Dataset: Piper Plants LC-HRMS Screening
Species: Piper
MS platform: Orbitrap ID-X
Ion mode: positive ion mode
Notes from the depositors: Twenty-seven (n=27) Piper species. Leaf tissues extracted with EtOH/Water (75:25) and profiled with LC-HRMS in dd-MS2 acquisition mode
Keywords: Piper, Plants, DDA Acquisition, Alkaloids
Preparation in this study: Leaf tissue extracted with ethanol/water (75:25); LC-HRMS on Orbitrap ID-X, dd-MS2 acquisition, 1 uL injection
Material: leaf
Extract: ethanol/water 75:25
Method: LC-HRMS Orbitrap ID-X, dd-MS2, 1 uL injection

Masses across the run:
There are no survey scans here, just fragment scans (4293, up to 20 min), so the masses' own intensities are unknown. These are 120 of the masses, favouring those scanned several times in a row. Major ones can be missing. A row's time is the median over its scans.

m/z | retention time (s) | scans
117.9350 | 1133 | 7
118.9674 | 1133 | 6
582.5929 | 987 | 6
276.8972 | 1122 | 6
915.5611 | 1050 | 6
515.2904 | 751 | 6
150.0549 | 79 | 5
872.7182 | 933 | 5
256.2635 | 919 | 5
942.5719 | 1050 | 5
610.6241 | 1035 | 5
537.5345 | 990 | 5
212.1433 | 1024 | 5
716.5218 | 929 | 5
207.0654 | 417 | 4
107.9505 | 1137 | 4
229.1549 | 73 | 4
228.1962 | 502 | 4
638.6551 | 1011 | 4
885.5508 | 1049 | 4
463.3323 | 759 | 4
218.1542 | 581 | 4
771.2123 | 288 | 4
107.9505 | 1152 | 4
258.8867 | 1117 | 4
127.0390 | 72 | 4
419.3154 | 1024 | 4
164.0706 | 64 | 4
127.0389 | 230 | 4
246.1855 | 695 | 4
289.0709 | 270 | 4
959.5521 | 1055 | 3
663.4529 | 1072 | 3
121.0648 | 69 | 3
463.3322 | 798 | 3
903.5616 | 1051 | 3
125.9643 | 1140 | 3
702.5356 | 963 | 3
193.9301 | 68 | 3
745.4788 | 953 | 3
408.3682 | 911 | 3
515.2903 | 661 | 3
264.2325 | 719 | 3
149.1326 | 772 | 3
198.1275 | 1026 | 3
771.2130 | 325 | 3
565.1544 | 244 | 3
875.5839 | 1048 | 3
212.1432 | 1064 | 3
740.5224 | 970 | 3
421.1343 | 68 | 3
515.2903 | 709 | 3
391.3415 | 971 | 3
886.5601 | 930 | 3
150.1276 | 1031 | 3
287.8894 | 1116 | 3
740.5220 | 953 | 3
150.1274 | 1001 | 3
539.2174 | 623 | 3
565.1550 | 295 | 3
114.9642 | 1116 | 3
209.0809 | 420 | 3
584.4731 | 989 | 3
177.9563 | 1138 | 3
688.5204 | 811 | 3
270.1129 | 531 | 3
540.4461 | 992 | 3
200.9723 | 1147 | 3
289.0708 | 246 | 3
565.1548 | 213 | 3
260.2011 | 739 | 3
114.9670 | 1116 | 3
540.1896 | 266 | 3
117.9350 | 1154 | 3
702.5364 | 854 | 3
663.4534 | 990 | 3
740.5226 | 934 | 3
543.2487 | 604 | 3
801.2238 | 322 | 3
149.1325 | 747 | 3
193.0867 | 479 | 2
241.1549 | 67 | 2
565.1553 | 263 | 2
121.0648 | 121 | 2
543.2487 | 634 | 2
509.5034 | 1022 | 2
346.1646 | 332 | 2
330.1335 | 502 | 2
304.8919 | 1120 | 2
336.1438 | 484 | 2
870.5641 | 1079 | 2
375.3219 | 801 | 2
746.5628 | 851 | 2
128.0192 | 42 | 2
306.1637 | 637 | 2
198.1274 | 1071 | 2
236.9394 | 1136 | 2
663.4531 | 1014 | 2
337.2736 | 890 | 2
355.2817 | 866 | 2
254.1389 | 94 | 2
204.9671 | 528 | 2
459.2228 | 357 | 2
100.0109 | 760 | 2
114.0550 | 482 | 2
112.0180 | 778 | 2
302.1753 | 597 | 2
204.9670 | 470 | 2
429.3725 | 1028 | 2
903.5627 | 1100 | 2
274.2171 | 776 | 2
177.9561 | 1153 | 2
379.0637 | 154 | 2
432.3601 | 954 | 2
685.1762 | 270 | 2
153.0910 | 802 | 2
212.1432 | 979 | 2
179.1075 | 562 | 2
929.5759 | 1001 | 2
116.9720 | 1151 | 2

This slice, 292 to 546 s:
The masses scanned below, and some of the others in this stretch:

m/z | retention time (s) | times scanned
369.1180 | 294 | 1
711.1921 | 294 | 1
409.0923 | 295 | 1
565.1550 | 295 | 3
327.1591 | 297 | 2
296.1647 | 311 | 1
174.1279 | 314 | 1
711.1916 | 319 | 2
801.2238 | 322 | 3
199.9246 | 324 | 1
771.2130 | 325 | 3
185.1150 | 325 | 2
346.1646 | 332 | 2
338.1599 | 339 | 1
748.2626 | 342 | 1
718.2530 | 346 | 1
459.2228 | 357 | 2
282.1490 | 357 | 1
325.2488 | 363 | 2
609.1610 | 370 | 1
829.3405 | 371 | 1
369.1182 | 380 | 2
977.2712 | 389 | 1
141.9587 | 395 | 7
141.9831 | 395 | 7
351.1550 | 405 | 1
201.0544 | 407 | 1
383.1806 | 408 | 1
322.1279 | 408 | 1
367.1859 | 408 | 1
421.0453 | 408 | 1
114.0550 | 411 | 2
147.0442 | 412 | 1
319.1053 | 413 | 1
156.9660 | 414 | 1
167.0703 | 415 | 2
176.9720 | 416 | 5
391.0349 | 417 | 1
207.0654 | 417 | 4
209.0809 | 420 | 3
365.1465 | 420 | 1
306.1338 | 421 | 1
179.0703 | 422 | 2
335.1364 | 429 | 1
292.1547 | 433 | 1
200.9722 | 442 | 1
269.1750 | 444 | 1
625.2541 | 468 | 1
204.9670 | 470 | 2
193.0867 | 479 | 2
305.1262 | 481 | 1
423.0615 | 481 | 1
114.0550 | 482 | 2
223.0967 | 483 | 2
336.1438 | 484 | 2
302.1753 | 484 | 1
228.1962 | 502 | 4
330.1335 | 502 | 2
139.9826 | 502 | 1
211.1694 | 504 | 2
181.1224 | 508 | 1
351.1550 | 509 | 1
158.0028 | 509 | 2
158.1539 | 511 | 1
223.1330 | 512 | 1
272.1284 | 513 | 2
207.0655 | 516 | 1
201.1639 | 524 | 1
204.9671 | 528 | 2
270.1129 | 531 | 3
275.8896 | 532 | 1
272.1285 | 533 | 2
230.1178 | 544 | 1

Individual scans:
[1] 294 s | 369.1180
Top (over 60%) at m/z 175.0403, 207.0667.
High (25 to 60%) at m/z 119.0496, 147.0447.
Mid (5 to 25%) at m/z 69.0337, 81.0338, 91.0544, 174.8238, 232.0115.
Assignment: Best ion formula, uncertain: C17H21O9+. The call may need more than this one scan.

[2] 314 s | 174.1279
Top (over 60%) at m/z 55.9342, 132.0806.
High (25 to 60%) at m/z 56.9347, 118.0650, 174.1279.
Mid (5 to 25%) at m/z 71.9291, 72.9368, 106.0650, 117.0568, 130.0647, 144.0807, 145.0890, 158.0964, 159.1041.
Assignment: Ion C12H16N+, likely [M+H]+ of C12H15N; structure open. Confidence 0.80.
Chance of each structure for C12H15N [M+H]+: 2,2,4-Trimethyl-1,2-dihydroquinoline, CC1=CC(C)(C)Nc2ccccc21, p=0.45; 2,2,3-trimethyl-1H-quinoline, CC1=Cc2ccccc2NC1(C)C, p=0.06; other, p=0.49
Peak formulas, by exact mass: 106.0650 C7H8N+; 117.0568 C8H7N+•; 118.0650 C8H8N+; 130.0647 C9H8N+; 132.0806 C9H10N+; 144.0807 C10H10N+; 145.0890 C10H11N+•; 158.0964 C11H12N+; 159.1041 C11H13N+•; 174.1279 precursor

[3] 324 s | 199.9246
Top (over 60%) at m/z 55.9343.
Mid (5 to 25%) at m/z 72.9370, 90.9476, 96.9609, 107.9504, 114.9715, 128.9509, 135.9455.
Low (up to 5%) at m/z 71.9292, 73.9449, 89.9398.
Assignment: Reads as inorganic or metal-containing ion. Confidence 0.80.

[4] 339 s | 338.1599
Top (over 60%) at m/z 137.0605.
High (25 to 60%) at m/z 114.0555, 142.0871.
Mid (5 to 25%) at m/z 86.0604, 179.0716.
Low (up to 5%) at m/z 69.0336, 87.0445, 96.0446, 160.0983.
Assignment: Best ion formula, uncertain: C17H24NO6+. A better scan would help confirm this.

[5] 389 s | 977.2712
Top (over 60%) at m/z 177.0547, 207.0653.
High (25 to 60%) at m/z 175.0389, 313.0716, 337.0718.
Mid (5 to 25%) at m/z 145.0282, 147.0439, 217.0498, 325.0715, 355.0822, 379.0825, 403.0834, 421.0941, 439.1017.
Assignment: Ion C48H49O22+, likely [M+H]+ of C48H48O22; structure open. Confidence 0.90. Class: Flavonoids.
Peak formulas, by exact mass: 145.0282 C9H5O2+; 147.0439 C9H7O2+; 175.0389 C10H7O3+; 177.0547 C10H9O3+; 207.0653 C11H11O4+; 217.0498 C12H9O4+; 439.1017 C23H19O9+

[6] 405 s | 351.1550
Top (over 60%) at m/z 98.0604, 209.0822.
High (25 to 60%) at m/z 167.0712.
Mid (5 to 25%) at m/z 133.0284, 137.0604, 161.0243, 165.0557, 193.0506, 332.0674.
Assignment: Best ion formula, uncertain: C17H23N2O6+. Confidence 0.51.
Peak formulas, by exact mass: 98.0604 C5H8NO+; 133.0284 C8H5O2+; 137.0604 C8H9O2+; 209.0822 C14H11NO+•

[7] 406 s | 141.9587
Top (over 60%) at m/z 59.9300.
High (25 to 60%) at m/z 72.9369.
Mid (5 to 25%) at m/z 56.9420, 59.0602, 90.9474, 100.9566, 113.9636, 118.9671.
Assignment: Reads as inorganic or metal-containing ion. Confidence 0.80.

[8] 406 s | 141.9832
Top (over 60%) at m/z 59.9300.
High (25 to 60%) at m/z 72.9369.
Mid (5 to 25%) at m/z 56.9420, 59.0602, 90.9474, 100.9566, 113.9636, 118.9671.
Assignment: Reads as inorganic or metal-containing ion. Confidence 0.80.

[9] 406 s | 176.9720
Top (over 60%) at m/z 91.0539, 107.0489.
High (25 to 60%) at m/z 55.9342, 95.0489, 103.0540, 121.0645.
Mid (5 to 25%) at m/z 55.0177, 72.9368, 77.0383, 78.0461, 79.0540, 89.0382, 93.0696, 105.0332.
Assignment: Reads as inorganic or metal-containing ion. A better scan would help confirm this. Confidence 0.78.

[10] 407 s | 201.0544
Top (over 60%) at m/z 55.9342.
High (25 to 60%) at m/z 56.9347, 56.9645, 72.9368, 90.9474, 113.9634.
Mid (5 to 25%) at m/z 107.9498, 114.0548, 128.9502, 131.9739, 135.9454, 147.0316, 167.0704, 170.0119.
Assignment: Reads as inorganic or metal-containing ion. Confidence 0.80.

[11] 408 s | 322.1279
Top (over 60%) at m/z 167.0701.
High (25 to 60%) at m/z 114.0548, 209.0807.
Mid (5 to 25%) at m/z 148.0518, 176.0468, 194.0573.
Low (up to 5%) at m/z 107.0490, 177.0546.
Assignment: Best ion formula, uncertain: C16H20NO6+. Another ion of the same compound would help confirm this. Confidence 0.68.
Peak formulas, by exact mass: 114.0548 C5H8NO2+; 167.0701 C9H11O3+; 177.0546 C10H9O3+; 209.0807 C11H13O4+

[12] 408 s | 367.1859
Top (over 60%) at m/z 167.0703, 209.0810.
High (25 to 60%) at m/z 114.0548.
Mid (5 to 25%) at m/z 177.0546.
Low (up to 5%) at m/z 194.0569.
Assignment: Formula candidates: C18H27N2O6+ 0.63. If right, neutral C18H26N2O6, [M+H]+. If C18H27N2O6+: assigned ions: 209.0810 C11H13O4+, 177.0546 C10H9O3+, 167.0703 C9H11O3+, 114.0548 C5H8NO2+.

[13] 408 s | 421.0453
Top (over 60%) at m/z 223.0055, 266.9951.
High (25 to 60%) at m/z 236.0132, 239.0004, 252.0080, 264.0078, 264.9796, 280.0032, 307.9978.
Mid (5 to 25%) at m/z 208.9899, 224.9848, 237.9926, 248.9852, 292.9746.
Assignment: Reads as iron adduct ion (FeC17H19NO8+). Confidence 0.65.

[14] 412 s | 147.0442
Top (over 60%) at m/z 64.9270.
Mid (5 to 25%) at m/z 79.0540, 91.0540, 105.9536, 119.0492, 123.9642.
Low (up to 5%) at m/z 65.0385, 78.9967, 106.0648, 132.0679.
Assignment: Ion formula C9H7O2+; adduct and structure open. A better scan would help confirm this. Much of the strong signal is not assigned to this ion.

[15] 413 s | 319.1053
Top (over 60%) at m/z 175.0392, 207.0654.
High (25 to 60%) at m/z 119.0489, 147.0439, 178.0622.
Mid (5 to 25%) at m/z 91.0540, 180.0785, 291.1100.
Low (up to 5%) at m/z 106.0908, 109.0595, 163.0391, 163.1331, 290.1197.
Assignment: Formula candidates: C12H20N2O6P+ 0.53. If right, neutral C12H19N2O6P, [M+H]+. If C12H20N2O6P+: assigned ions: 291.1100 C11H20N2O5P+, 180.0785 C6H15NO3P+, 178.0622 C6H13NO3P+, 175.0392 C10H7O3+, 163.0391 C9H7O3+, 147.0439 C9H7O2+, 119.0489 C8H7O+, 91.0540 C7H7+.

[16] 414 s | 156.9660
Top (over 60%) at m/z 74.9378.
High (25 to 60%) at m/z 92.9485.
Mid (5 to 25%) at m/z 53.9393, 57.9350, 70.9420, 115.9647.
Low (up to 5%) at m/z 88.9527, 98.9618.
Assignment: Reads as inorganic or metal-containing ion. Confidence 0.80.

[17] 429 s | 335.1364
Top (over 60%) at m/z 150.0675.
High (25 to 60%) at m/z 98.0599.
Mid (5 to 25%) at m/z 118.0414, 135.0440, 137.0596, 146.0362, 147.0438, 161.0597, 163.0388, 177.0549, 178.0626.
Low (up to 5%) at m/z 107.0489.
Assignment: Formula candidates: C15H19N4O5+ 0.08. Low-mass fragments fit 137.0596 C8H9O2+, 98.0599 C5H8NO+.

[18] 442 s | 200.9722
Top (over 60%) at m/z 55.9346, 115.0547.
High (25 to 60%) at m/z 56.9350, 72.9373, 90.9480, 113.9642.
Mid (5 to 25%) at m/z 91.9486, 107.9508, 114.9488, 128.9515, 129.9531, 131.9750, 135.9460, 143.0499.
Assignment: Reads as inorganic or metal-containing ion. Confidence 0.80.

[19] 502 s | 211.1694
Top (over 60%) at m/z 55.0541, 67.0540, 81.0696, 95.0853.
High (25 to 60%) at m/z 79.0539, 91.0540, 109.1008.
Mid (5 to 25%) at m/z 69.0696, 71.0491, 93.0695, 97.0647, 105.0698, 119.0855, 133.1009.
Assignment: Ion formula C13H23O2+; adduct and structure open. Confidence 1.00.
Peak formulas, by exact mass: 55.0541 C4H7+; 67.0540 C5H7+; 69.0696 C5H9+; 71.0491 C4H7O+; 79.0539 C6H7+; 81.0696 C6H9+; 91.0540 C7H7+; 93.0695 C7H9+; 95.0853 C7H11+; 97.0647 C6H9O+; 105.0698 C8H9+; 109.1008 C8H13+; 133.1009 C10H13+

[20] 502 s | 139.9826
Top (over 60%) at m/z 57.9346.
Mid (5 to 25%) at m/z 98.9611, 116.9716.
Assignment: Reads as inorganic or metal-containing ion. Confidence 0.80.

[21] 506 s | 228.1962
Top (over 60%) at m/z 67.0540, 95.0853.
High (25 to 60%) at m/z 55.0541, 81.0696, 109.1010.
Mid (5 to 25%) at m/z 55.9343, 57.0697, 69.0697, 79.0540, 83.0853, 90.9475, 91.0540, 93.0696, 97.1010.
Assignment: Ion formula C13H26NO2+; adduct and structure open. Confidence 1.00.
Peak formulas, by exact mass: 55.0541 C4H7+; 57.0697 C4H9+; 67.0540 C5H7+; 69.0697 C5H9+; 79.0540 C6H7+; 81.0696 C6H9+; 83.0853 C6H11+; 91.0540 C7H7+; 93.0696 C7H9+; 95.0853 C7H11+; 97.1010 C7H13+; 109.1010 C8H13+

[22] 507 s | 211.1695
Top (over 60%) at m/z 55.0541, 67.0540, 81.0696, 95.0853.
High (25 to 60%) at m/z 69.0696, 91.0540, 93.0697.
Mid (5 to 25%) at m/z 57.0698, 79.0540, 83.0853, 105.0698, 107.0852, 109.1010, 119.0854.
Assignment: Ion formula C13H23O2+; adduct and structure open. Confidence 1.00.
Peak formulas, by exact mass: 55.0541 C4H7+; 57.0698 C4H9+; 67.0540 C5H7+; 69.0696 C5H9+; 79.0540 C6H7+; 81.0696 C6H9+; 83.0853 C6H11+; 91.0540 C7H7+; 93.0697 C7H9+; 95.0853 C7H11+; 105.0698 C8H9+; 107.0852 C8H11+; 109.1010 C8H13+

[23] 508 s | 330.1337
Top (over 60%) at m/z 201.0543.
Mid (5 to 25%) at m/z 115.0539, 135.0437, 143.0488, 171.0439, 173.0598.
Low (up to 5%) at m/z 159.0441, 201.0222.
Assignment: Ion formula C18H20NO5+; adduct and structure open. Confidence 1.00.
Peak formulas, by exact mass: 115.0539 C9H7+; 135.0437 C8H7O2+; 143.0488 C10H7O+; 171.0439 C11H7O2+; 173.0598 C11H9O2+; 201.0543 C12H9O3+

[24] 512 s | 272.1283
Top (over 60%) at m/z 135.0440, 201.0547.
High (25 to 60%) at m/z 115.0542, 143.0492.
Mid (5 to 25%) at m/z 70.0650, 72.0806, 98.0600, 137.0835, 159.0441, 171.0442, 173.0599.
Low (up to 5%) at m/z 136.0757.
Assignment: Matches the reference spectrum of Piperyline. Formula C16H17NO3, ion [M+H]+, structure C1CCCN1C(=O)C=CC=Cc1ccc2c(c1)OCO2. (Organoheterocyclic compounds / Benzodioxoles).
Peak formulas, by exact mass: 98.0600 C5H8NO+ (piece *C(=O)N1CCCC1); 115.0542 C9H7+; 135.0440 C8H7O2+; 136.0757 C8H10NO+; 143.0492 C10H7O+; 159.0441 C10H7O2+; 171.0442 C11H7O2+; 173.0599 C11H9O2+ (piece *C=CC=Cc1ccc2c(c1)OCO2); 201.0547 C12H9O3+ (piece *C(=O)C=CC=Cc1ccc2c(c1)OCO2)

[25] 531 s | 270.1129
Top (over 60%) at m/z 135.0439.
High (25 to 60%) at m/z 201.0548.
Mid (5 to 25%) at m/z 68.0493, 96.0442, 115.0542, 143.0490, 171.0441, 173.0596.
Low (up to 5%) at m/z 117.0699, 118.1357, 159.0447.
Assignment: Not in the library, but it fragments like Piperine (O=C(C=CC=Cc1ccc2c(c1)OCO2)N1CCCCC1) offset by -16.0313 = -CH4. 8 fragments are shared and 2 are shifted. Likely C16H15NO3, observed as [M+H]+. The formula is firmer than the structure.
Peak formulas, by exact mass: 68.0493 C4H6N+; 96.0442 C5H6NO+; 115.0542 C9H7+; 117.0699 C9H9+; 135.0439 C8H7O2+; 143.0490 C10H7O+; 159.0447 C10H7O2+; 171.0441 C11H7O2+; 173.0596 C11H9O2+; 201.0548 C12H9O3+

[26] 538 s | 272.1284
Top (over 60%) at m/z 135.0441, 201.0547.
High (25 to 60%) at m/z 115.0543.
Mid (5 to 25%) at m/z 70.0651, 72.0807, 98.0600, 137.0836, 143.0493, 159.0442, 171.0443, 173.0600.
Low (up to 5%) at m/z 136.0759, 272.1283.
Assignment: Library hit: Piperyline; C16H17NO3; [M+H]+; O=C(C=CC=Cc1ccc2c(c1)OCO2)N1CCCC1. Class: Benzodioxoles.
Peak formulas, by exact mass: 98.0600 C5H8NO+ (piece *C(=O)N1CCCC1); 115.0543 C9H7+; 135.0441 C8H7O2+; 136.0759 C8H10NO+; 143.0493 C10H7O+; 159.0442 C10H7O2+; 171.0443 C11H7O2+; 173.0600 C11H9O2+ (piece *C=CC=Cc1ccc2c(c1)OCO2); 201.0547 C12H9O3+ (piece *C(=O)C=CC=Cc1ccc2c(c1)OCO2); 272.1283 precursor

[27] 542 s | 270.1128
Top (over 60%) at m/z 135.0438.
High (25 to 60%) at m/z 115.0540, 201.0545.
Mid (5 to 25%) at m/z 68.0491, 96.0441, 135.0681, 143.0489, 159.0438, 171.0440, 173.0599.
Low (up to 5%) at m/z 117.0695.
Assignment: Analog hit: Piperine | O=C(C=CC=Cc1ccc2c(c1)OCO2)N1CCCCC1 | [M+H]+ | delta -16.0313 | -CH4. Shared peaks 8, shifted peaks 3. So [M+H]+ of C16H15NO3.
Peak formulas, by exact mass: 68.0491 C4H6N+; 96.0441 C5H6NO+; 115.0540 C9H7+; 117.0695 C9H9+; 135.0438 C8H7O2+; 143.0489 C10H7O+; 159.0438 C10H7O2+; 171.0440 C11H7O2+; 173.0599 C11H9O2+; 201.0545 C12H9O3+

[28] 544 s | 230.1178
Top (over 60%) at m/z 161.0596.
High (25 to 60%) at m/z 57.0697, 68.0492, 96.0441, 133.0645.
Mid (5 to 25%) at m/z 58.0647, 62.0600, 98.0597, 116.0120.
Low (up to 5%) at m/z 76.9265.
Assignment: Ion C14H16NO2+, likely [M+H]+ of C14H15NO2; structure open. Confidence 0.96. Class: Cinnamic acids and derivatives.
Chance of each structure for C14H15NO2 [M+H]+: COc1ccc(C=CC(=O)N2CC=CC2)cc1 (in silico), p=0.10; other, p=0.90
Peak formulas, by exact mass: 57.0697 C4H9+; 58.0647 C3H8N+; 62.0600 C2H8NO+; 68.0492 C4H6N+; 96.0441 C5H6NO+; 98.0597 C5H8NO+; 133.0645 C9H9O+; 161.0596 C10H9O2+

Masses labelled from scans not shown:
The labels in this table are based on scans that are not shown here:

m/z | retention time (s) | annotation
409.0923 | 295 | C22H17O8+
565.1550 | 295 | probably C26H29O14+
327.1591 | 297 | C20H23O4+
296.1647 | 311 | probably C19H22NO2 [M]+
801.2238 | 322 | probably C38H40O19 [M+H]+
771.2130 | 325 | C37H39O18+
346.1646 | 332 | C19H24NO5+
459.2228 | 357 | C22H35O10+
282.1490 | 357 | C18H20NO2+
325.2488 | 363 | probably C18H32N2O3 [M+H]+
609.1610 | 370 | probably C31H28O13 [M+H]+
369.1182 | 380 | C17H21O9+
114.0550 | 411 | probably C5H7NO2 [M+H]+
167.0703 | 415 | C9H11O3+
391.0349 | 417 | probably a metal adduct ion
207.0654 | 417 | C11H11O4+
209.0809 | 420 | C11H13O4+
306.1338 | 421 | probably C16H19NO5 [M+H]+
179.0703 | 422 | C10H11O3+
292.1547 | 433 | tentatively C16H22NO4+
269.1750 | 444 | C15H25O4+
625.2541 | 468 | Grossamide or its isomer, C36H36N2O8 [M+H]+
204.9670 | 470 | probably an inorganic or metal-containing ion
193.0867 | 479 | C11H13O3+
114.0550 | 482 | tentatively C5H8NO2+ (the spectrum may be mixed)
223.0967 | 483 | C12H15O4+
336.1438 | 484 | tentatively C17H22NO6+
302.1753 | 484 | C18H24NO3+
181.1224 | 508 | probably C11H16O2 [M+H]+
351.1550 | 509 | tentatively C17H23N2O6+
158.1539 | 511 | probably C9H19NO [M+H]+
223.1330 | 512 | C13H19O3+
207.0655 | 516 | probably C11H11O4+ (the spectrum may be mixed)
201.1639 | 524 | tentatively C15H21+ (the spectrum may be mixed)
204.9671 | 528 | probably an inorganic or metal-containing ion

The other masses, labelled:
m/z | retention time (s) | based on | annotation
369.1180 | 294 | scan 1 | tentatively C17H21O9+
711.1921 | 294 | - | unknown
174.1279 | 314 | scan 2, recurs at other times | probably C12H15N [M+H]+ (perhaps background, or a peak's tail)
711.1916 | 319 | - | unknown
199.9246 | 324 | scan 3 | probably an inorganic or metal-containing ion
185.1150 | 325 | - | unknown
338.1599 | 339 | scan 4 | tentatively C17H24NO6+
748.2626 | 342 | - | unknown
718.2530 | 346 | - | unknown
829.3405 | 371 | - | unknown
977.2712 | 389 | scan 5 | probably C48H48O22 [M+H]+
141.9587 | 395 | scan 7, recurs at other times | probably an inorganic or metal-containing ion (perhaps background, or a peak's tail)
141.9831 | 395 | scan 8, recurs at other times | probably an inorganic or metal-containing ion (perhaps background, or a peak's tail)
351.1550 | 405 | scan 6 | tentatively C17H23N2O6+
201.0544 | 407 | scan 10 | probably an inorganic or metal-containing ion
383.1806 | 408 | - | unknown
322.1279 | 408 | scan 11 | tentatively C16H20NO6+
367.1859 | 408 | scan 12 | unknown
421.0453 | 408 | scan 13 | probably an iron adduct ion
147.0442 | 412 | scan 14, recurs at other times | probably C9H7O2+ (the spectrum may be mixed) (perhaps background, or a peak's tail)
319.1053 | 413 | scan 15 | unknown
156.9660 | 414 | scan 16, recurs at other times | probably an inorganic or metal-containing ion (perhaps background, or a peak's tail)
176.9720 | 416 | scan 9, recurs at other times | probably an inorganic or metal-containing ion (perhaps background, or a peak's tail)
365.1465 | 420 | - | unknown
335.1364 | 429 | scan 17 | unknown
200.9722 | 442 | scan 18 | probably an inorganic or metal-containing ion
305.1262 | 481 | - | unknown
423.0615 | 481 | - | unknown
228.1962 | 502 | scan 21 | C13H26NO2+
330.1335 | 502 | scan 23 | C18H20NO5+
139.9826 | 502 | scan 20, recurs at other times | probably an inorganic or metal-containing ion (perhaps background, or a peak's tail)
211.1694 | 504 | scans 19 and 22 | C13H23O2+
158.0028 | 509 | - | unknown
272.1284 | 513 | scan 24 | putatively Piperyline, C16H17NO3 [M+H]+
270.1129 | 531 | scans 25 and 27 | probably C16H15NO3 [M+H]+
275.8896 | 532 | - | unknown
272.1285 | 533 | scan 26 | putatively Piperyline, C16H17NO3 [M+H]+
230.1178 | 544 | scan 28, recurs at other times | probably C14H15NO2 [M+H]+ (perhaps background, or a peak's tail)